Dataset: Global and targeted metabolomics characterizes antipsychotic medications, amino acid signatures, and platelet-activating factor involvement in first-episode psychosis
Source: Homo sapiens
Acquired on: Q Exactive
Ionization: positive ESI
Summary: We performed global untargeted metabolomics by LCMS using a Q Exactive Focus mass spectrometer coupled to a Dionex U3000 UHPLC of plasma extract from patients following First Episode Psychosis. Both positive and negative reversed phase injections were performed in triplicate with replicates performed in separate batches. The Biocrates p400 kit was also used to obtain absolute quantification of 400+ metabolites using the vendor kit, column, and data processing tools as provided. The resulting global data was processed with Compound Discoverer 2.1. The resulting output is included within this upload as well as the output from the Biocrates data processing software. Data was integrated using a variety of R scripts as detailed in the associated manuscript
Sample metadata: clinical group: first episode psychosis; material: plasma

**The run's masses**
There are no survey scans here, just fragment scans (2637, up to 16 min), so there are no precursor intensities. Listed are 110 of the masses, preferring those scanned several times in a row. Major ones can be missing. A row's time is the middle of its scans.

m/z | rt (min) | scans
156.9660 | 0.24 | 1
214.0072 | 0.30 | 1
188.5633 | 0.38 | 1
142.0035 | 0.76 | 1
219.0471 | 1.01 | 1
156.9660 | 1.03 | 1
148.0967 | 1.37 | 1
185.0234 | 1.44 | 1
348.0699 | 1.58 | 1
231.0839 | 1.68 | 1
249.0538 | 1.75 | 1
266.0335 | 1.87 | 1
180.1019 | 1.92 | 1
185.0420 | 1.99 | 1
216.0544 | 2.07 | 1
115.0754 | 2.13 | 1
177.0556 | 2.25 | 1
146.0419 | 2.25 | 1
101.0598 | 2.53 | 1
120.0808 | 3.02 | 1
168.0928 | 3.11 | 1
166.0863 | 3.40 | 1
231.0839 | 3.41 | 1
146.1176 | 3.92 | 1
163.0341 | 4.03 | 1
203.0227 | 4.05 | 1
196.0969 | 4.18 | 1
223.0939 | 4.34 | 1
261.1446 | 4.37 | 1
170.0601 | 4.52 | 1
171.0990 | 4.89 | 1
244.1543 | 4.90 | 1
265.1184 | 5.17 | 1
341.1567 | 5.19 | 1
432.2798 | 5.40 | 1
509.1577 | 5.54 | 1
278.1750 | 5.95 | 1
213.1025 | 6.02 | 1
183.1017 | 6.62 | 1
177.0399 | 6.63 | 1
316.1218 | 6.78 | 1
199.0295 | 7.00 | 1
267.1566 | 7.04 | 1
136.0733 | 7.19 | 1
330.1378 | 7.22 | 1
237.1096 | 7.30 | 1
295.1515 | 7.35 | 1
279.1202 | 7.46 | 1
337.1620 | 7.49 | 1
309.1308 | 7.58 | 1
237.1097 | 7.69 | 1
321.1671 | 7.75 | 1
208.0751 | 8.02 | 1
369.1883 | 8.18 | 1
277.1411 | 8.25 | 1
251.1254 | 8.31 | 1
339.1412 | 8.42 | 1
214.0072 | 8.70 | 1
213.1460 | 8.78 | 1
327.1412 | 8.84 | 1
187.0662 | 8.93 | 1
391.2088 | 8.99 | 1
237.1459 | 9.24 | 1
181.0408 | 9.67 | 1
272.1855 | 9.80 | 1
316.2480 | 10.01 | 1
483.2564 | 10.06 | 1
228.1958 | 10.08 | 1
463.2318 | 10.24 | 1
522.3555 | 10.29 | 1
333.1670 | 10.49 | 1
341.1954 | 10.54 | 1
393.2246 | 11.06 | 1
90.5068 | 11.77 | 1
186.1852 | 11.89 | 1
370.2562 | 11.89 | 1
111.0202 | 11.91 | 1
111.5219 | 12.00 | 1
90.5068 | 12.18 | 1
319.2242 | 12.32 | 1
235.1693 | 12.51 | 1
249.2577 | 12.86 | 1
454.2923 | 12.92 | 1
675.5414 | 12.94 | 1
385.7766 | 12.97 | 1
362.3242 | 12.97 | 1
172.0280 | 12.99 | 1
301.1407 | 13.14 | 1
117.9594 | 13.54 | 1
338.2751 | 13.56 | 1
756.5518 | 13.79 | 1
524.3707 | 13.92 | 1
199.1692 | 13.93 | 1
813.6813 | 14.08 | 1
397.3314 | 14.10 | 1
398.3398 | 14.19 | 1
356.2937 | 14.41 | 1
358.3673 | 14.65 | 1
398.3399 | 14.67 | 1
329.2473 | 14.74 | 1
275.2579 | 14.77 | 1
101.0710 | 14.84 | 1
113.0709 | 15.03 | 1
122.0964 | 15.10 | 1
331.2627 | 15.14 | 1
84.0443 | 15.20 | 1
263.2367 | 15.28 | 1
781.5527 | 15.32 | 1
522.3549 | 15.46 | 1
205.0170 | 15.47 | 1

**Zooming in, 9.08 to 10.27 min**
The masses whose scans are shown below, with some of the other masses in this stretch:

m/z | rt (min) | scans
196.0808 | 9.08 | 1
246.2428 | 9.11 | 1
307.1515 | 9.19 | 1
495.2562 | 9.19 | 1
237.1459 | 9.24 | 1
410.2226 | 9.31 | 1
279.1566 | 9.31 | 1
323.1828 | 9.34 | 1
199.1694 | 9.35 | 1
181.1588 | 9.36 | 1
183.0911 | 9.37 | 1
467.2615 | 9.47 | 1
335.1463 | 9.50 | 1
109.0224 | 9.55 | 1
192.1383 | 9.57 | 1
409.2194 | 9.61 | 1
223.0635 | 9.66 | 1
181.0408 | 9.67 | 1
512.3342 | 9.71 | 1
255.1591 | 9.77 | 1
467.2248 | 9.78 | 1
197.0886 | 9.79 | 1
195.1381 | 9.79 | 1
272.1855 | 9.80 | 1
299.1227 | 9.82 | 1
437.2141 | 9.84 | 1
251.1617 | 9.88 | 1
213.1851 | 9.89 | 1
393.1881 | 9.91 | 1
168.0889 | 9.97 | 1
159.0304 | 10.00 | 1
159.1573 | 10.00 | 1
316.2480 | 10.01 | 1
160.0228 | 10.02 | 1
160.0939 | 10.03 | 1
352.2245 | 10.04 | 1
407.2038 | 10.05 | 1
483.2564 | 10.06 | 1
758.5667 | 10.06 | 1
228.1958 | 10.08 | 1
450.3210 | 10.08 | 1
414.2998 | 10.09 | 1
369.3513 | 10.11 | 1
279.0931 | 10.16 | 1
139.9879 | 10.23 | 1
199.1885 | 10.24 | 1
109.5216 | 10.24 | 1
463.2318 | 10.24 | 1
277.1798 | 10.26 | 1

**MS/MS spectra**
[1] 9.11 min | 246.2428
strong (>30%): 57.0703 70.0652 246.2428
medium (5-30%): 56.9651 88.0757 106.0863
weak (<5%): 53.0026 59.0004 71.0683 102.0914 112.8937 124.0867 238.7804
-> The ion is C14H32NO2+. Estimated probability 1.00.
Peaks:
- m/z 57.0703 C4H9+
- m/z 246.2428 C14H32NO2+ precursor

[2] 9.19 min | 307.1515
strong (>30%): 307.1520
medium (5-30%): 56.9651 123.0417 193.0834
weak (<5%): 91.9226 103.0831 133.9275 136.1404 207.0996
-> C15H24NaO5+; most likely C15H24O5 as [M+Na]+. No structure assigned. Estimated probability 0.93.
Peaks:
- m/z 123.0417 C5H8NaO2+
- m/z 193.0834 C9H14NaO3+
- m/z 207.0996 C10H16NaO3+
- m/z 307.1520 C15H24NaO5+ precursor

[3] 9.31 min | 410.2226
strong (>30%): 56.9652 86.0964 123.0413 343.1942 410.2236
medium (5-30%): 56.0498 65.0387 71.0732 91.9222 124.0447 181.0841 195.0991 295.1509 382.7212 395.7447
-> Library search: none. No confident formula. Small ions: 86.0964 C5H12N+, 65.0387 C5H5+, 56.0498 C3H6N+.

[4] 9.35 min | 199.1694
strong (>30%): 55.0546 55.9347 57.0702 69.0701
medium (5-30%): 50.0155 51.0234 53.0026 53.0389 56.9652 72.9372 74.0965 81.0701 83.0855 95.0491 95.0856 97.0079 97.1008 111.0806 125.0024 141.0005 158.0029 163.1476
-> C12H23O2+; most likely C12H22O2 as [M+H]+. No structure assigned. Estimated probability 0.93.
Peaks:
- m/z 51.0234 C4H3+
- m/z 53.0026 C3HO+
- m/z 53.0389 C4H5+
- m/z 55.0546 C4H7+
- m/z 57.0702 C4H9+
- m/z 69.0701 C5H9+
- m/z 81.0701 C6H9+
- m/z 83.0855 C6H11+
- m/z 95.0491 C6H7O+
- m/z 95.0856 C7H11+
- m/z 97.1008 C7H13+
- m/z 111.0806 C7H11O+ (C5H12O lost)
- m/z 163.1476 C12H19+ (2 H2O lost)
Structure candidates for C12H22O2 [M+H]+, most likely first:
- Citronellyloxyacetaldehyde, CC(C)=CCCC(C)CCOCC=O: 0.19
- Citronellyl acetate, CC(=O)OCCC(C)CCC=C(C)C: 0.09
- something else: 0.72

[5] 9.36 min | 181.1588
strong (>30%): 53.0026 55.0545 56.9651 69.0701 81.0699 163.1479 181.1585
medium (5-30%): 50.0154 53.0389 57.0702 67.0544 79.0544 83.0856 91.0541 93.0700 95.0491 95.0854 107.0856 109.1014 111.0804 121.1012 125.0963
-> Elutes with scan 4, and the two masses fit one molecule, C12H22O2, as [M+H]+ there and [M+H-H2O]+ here. That would make the ion C12H21O+.
Peaks:
- m/z 50.0154 C4H2+•
- m/z 53.0026 C3HO+
- m/z 53.0389 C4H5+
- m/z 55.0545 C4H7+
- m/z 57.0702 C4H9+
- m/z 67.0544 C5H7+
- m/z 69.0701 C5H9+
- m/z 79.0544 C6H7+
- m/z 81.0699 C6H9+
- m/z 83.0856 C6H11+ (C6H10O lost)
- m/z 91.0541 C7H7+
- m/z 93.0700 C7H9+ (C5H12O lost)
- m/z 95.0491 C6H7O+ (C6H14 lost)
- m/z 95.0854 C7H11+ (C5H10O lost)
- m/z 107.0856 C8H11+ (C4H10O lost)
- m/z 109.1014 C8H13+ (C4H8O lost)
- m/z 111.0804 C7H11O+ (C5H10 lost)
- m/z 121.1012 C9H13+ (C3H8O lost)
- m/z 125.0963 C8H13O+ (C4H8 lost)
- m/z 163.1479 C12H19+ (H2O lost)
- m/z 181.1585 C12H21O+ precursor

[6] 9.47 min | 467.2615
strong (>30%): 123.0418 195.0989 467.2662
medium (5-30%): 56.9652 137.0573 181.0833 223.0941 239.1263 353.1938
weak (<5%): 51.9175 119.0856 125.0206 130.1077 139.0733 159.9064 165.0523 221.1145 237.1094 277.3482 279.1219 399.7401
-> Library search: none. No confident formula. Small ions: 119.0856 C9H11+.

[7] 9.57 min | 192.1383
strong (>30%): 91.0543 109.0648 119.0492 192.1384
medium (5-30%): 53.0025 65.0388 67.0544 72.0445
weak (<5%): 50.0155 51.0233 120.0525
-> Putatively DEET (C12H17NO, [M+H]+): CCN(CC)C(=O)c1cccc(C)c1. Class: Benzenoids / Benzene and substituted derivatives.
Peaks:
- m/z 65.0388 C5H5+
- m/z 72.0445 C3H6NO+
- m/z 91.0543 C7H7+
- m/z 109.0648 C7H9O+ (C5H9N lost)
- m/z 119.0492 C8H7O+ (C4H11N lost)
- m/z 192.1384 C12H18NO+ precursor

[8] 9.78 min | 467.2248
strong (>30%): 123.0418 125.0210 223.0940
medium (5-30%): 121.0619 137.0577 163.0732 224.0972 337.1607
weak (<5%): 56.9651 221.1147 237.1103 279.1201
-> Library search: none. Candidate ion formulas, none certain: C22H36NaO9+ 0.14.

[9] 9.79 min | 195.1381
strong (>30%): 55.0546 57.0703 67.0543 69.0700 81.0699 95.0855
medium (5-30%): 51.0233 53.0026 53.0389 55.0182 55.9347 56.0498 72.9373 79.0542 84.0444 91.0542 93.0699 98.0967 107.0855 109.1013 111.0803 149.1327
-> The ion is C12H19O2+. Estimated probability 1.00.
Peaks:
- m/z 51.0233 C4H3+
- m/z 53.0026 C3HO+
- m/z 53.0389 C4H5+
- m/z 55.0182 C3H3O+
- m/z 55.0546 C4H7+
- m/z 57.0703 C4H9+
- m/z 67.0543 C5H7+
- m/z 69.0700 C5H9+
- m/z 79.0542 C6H7+
- m/z 81.0699 C6H9+
- m/z 91.0542 C7H7+
- m/z 93.0699 C7H9+
- m/z 95.0855 C7H11+
- m/z 107.0855 C8H11+ (C4H8O2 lost)
- m/z 109.1013 C8H13+ (C4H6O2 lost)
- m/z 111.0803 C7H11O+ (C5H8O lost)
- m/z 149.1327 C11H17+ (CH2O2 lost)

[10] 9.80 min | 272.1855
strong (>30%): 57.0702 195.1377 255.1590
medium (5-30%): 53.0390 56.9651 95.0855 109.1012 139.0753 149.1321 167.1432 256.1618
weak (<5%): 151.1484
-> The ion is C14H26NO4+. Estimated probability 1.00.
Peaks:
- m/z 53.0390 C4H5+
- m/z 57.0702 C4H9+
- m/z 95.0855 C7H11+
- m/z 109.1012 C8H13+
- m/z 139.0753 C8H11O2+
- m/z 149.1321 C11H17+
- m/z 151.1484 C11H19+
- m/z 167.1432 C11H19O+
- m/z 195.1377 C12H19O2+ (C2H7NO2 lost)
- m/z 255.1590 C14H23O4+ (NH3 lost)

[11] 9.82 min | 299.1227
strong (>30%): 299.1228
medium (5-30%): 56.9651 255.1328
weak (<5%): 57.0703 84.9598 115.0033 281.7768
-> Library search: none. No confident formula. Mass differences fit CO2 to 255.1328. Small ions: 115.0033 C4H3O4+, 57.0703 C4H9+.

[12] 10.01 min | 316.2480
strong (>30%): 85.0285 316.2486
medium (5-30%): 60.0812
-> C17H33NO4, seen as [M+H]+: CAR 10:0. Belongs to acylcarnitine.
Peaks:
- m/z 60.0812 C3H10N+
- m/z 85.0285 C4H5O2+
- m/z 316.2486 C17H34NO4+ precursor

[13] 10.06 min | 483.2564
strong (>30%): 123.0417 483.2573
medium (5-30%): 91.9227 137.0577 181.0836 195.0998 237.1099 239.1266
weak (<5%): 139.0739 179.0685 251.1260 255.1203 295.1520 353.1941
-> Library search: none. Candidate ion formulas, none certain: C23H40NaO9+ 0.15.

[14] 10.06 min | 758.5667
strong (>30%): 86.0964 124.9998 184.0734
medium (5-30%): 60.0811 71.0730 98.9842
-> Fragments are those of a phosphatidylcholine. Mass fits PC 34:2, C42H80NO8P, as [M+H]+.
Peaks:
- m/z 60.0811 C3H10N+
- m/z 86.0964 C5H12N+
- m/z 98.9842 H4O4P+
- m/z 124.9998 C2H6O4P+
- m/z 184.0734 C5H15NO4P+

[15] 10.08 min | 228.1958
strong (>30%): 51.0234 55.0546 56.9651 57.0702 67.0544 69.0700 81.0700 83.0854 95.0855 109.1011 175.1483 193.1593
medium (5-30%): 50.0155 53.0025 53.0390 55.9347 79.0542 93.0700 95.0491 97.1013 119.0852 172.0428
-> The ion is C13H26NO2+. Estimated probability 1.00.
Peaks:
- m/z 50.0155 C4H2+•
- m/z 51.0234 C4H3+
- m/z 53.0025 C3HO+
- m/z 53.0390 C4H5+
- m/z 55.0546 C4H7+
- m/z 57.0702 C4H9+
- m/z 67.0544 C5H7+
- m/z 69.0700 C5H9+
- m/z 79.0542 C6H7+
- m/z 81.0700 C6H9+
- m/z 83.0854 C6H11+
- m/z 93.0700 C7H9+
- m/z 95.0491 C6H7O+
- m/z 95.0855 C7H11+
- m/z 97.1013 C7H13+
- m/z 109.1011 C8H13+
- m/z 119.0852 C9H11+
- m/z 175.1483 C13H19+ (2 H2O + NH3 lost)
- m/z 193.1593 C13H21O+ (H2O + NH3 lost)

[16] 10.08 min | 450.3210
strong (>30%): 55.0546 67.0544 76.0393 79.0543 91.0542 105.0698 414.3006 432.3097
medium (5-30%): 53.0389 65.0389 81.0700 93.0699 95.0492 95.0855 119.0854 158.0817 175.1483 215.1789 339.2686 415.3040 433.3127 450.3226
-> Tentative: Glycoursodeoxycholic acid (C26H43NO5, [M+H]+), CC(CCC(=O)NCC(=O)O)C1CCC2C3C(O)CC4CC(O)CCC4(C)C3CCC12C, or a close isomer. Alternative with the same formula: glycodeoxycholic acid (CC(CCC(=O)NCC(=O)O)C1CCC2C3CCC4CC(O)CCC4(C)C3CC(O)C12C). Compound class: Lipids and lipid-like molecules / Steroids and steroid derivatives.
Peaks:
- m/z 55.0546 C4H7+
- m/z 67.0544 C5H7+
- m/z 76.0393 C2H6NO2+
- m/z 79.0543 C6H7+
- m/z 81.0700 C6H9+
- m/z 91.0542 C7H7+
- m/z 93.0699 C7H9+
- m/z 95.0855 C7H11+
- m/z 105.0698 C8H9+
- m/z 119.0854 C9H11+
- m/z 158.0817 C7H12NO3+
- m/z 175.1483 C13H19+
- m/z 215.1789 C16H23+
- m/z 339.2686 C24H35O+
- m/z 414.3006 C26H40NO3+ (2 H2O lost)
- m/z 432.3097 C26H42NO4+ (H2O lost)
- m/z 450.3226 C26H44NO5+ precursor

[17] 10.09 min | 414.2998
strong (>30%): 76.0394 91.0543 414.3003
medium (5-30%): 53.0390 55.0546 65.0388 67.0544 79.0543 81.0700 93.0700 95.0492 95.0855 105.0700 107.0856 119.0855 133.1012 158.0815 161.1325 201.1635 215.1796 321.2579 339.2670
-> Comes out with scan 16, and together they fit one molecule, C26H43NO5, as [M+H]+ there and [M+H-2H2O]+ here. The ion is then C26H40NO3+.
Peaks:
- m/z 53.0390 C4H5+
- m/z 55.0546 C4H7+
- m/z 65.0388 C5H5+
- m/z 67.0544 C5H7+
- m/z 76.0394 C2H6NO2+
- m/z 79.0543 C6H7+
- m/z 81.0700 C6H9+
- m/z 91.0543 C7H7+
- m/z 93.0700 C7H9+
- m/z 95.0492 C6H7O+
- m/z 95.0855 C7H11+
- m/z 105.0700 C8H9+
- m/z 107.0856 C8H11+
- m/z 119.0855 C9H11+
- m/z 133.1012 C10H13+
- m/z 158.0815 C7H12NO3+
- m/z 161.1325 C12H17+
- m/z 201.1635 C15H21+
- m/z 215.1796 C16H23+
- m/z 321.2579 C24H33+ (C2H7NO3 lost)
- m/z 339.2670 C24H35O+ (C2H5NO2 lost)
- m/z 414.3003 C26H40NO3+ precursor

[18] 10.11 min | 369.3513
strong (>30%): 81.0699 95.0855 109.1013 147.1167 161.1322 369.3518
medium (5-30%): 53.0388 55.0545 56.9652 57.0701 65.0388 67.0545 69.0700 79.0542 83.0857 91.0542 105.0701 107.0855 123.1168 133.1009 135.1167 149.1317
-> The ion is C27H45+. Estimated probability 1.00. Likely class: Steroids and steroid derivatives.
Peaks:
- m/z 53.0388 C4H5+
- m/z 55.0545 C4H7+
- m/z 57.0701 C4H9+
- m/z 65.0388 C5H5+
- m/z 67.0545 C5H7+
- m/z 69.0700 C5H9+
- m/z 79.0542 C6H7+
- m/z 81.0699 C6H9+
- m/z 83.0857 C6H11+
- m/z 91.0542 C7H7+
- m/z 95.0855 C7H11+
- m/z 105.0701 C8H9+
- m/z 107.0855 C8H11+
- m/z 109.1013 C8H13+
- m/z 123.1168 C9H15+
- m/z 133.1009 C10H13+
- m/z 135.1167 C10H15+
- m/z 147.1167 C11H15+
- m/z 149.1317 C11H17+
- m/z 161.1322 C12H17+
- m/z 369.3518 C27H45+ precursor
Structure candidates, most likely first:
- Cholestan-3-One, CC(C)CCCC(C)C1CCC2C3CCC4CC(=O)CCC4(C)C3CCC12C as [M+H-H2O]+: 0.18
- 5-beta-cholestan-3-beta,6-beta-diol, CC(C)CCCC(C)C1CCC2C3CC(O)C4CC(O)CCC4(C)C3CCC12C as [M+H-2H2O]+: 0.07
- 5beta-cholestane-3alpha,7alpha-diol, CC(C)CCCC(C)C1CCC2C3C(O)CC4CC(O)CCC4(C)C3CCC12C as [M+H-2H2O]+: 0.06
- 5alpha-Hydroxycholesterol, CC(C)CCCC(C)C1CCC2C3CCC4(O)CC(O)CCC4(C)C3CCC12C as [M+H-2H2O]+: 0.06
- CC(C)CCCC(C)C1CCC2C3CCC4CC(O)CC(O)C4(C)C3CCC12C as [M+H-2H2O]+: 0.05
- something else: 0.58

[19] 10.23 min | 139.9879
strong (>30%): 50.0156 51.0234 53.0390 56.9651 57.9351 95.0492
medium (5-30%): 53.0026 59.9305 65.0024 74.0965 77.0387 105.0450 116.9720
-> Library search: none. No confident formula.

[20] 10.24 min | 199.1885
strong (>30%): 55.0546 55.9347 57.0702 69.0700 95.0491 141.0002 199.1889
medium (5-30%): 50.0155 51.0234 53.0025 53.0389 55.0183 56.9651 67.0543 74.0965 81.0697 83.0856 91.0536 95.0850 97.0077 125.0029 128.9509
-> C12H24NO+; most likely C12H23NO as [M+H]+. No structure assigned. What was isolated is the M+1 isotope of that ion. Estimated probability 0.92.

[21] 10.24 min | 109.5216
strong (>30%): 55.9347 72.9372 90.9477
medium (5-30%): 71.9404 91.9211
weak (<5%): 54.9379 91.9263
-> Reads as inorganic or metal-containing ion. Estimated probability 0.80.

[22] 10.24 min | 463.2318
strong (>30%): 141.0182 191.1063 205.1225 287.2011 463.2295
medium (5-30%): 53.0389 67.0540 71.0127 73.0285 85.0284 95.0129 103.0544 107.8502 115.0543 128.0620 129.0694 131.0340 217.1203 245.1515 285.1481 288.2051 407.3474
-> The ion is C25H35O8+. Estimated probability 0.91.
Peaks:
- m/z 53.0389 C4H5+
- m/z 67.0540 C5H7+
- m/z 71.0127 C3H3O2+
- m/z 73.0285 C3H5O2+
- m/z 85.0284 C4H5O2+
- m/z 95.0129 C5H3O2+
- m/z 103.0544 C8H7+
- m/z 115.0543 C9H7+
- m/z 129.0694 C10H9+
- m/z 131.0340 C5H7O4+
- m/z 141.0182 C6H5O4+
- m/z 191.1063 C12H15O2+
- m/z 205.1225 C13H17O2+
- m/z 285.1481 C18H21O3+
- m/z 287.2011 C19H27O2+
- m/z 463.2295 C25H35O8+ precursor

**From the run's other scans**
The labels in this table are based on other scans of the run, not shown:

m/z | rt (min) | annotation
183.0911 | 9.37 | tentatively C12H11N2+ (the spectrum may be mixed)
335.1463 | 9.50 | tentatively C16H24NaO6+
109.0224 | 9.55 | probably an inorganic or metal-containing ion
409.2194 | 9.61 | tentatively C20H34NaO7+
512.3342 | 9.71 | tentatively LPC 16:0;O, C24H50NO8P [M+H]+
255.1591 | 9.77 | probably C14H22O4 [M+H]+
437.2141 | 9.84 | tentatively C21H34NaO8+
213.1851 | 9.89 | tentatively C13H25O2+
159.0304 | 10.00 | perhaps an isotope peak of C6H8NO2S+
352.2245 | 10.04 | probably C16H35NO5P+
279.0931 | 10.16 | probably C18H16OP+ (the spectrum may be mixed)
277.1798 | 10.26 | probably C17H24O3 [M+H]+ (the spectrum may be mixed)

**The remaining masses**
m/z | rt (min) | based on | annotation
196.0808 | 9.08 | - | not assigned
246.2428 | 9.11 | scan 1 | C14H32NO2+
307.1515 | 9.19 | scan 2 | probably C15H24O5 [M+Na]+
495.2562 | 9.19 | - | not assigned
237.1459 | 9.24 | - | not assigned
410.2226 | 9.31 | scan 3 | not assigned
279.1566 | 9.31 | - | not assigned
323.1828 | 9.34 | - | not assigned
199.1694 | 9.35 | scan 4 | probably C12H22O2 [M+H]+
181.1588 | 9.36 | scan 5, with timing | probably [M+H-H2O]+ of the molecule that gives 199.1694 (C12H22O2)
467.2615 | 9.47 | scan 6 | not assigned
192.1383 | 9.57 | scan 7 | putatively DEET, C12H17NO [M+H]+
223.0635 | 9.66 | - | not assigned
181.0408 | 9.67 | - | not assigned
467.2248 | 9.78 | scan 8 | not assigned
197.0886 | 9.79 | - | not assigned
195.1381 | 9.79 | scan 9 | C12H19O2+
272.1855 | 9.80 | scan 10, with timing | probably [M+NH4]+ of the molecule that gives 255.1591 (C14H22O4)
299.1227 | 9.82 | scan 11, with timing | probably [M+2Na-H]+ of the molecule that gives 255.1591 (C14H22O4)
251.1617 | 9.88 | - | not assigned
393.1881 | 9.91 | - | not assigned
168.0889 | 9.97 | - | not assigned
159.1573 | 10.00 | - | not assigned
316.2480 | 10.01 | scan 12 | putatively CAR 10:0, C17H33NO4 [M+H]+
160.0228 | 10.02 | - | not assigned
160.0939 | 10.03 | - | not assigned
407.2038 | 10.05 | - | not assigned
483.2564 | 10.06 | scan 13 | not assigned
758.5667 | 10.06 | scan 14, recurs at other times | PC 34:2, C42H80NO8P [M+H]+ (perhaps background, or a peak's tail)
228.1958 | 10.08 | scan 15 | C13H26NO2+
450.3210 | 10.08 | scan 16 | tentatively Glycoursodeoxycholic acid or an isomer, C26H43NO5 [M+H]+
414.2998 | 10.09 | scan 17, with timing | probably [M+H-2H2O]+ of the molecule that gives 450.3210 (tentatively Glycoursodeoxycholic acid or an isomer)
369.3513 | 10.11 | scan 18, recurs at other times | C27H45+ (perhaps background, or a peak's tail)
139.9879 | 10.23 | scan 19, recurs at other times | not assigned (perhaps background, or a peak's tail)
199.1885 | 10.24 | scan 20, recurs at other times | perhaps an isotope peak of C12H24NO+ (perhaps background, or a peak's tail)
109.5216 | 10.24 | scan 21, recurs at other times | probably an inorganic or metal-containing ion (perhaps background, or a peak's tail)
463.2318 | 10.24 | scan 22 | C25H35O8+

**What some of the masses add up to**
- At 9.35 min, 2 masses probably come from one molecule, C12H22O2: 199.1694 [M+H]+ and 181.1588 [M+H-H2O]+.
- At 9.77 min, 3 masses probably come from one molecule, C14H22O4: 255.1591 [M+H]+, 272.1855 [M+NH4]+ and 299.1227 [M+2Na-H]+.
- At 10.08 min, 2 masses probably come from one molecule, tentatively Glycoursodeoxycholic acid or an isomer (C26H43NO5): 450.3210 [M+H]+ and 414.2998 [M+H-2H2O]+.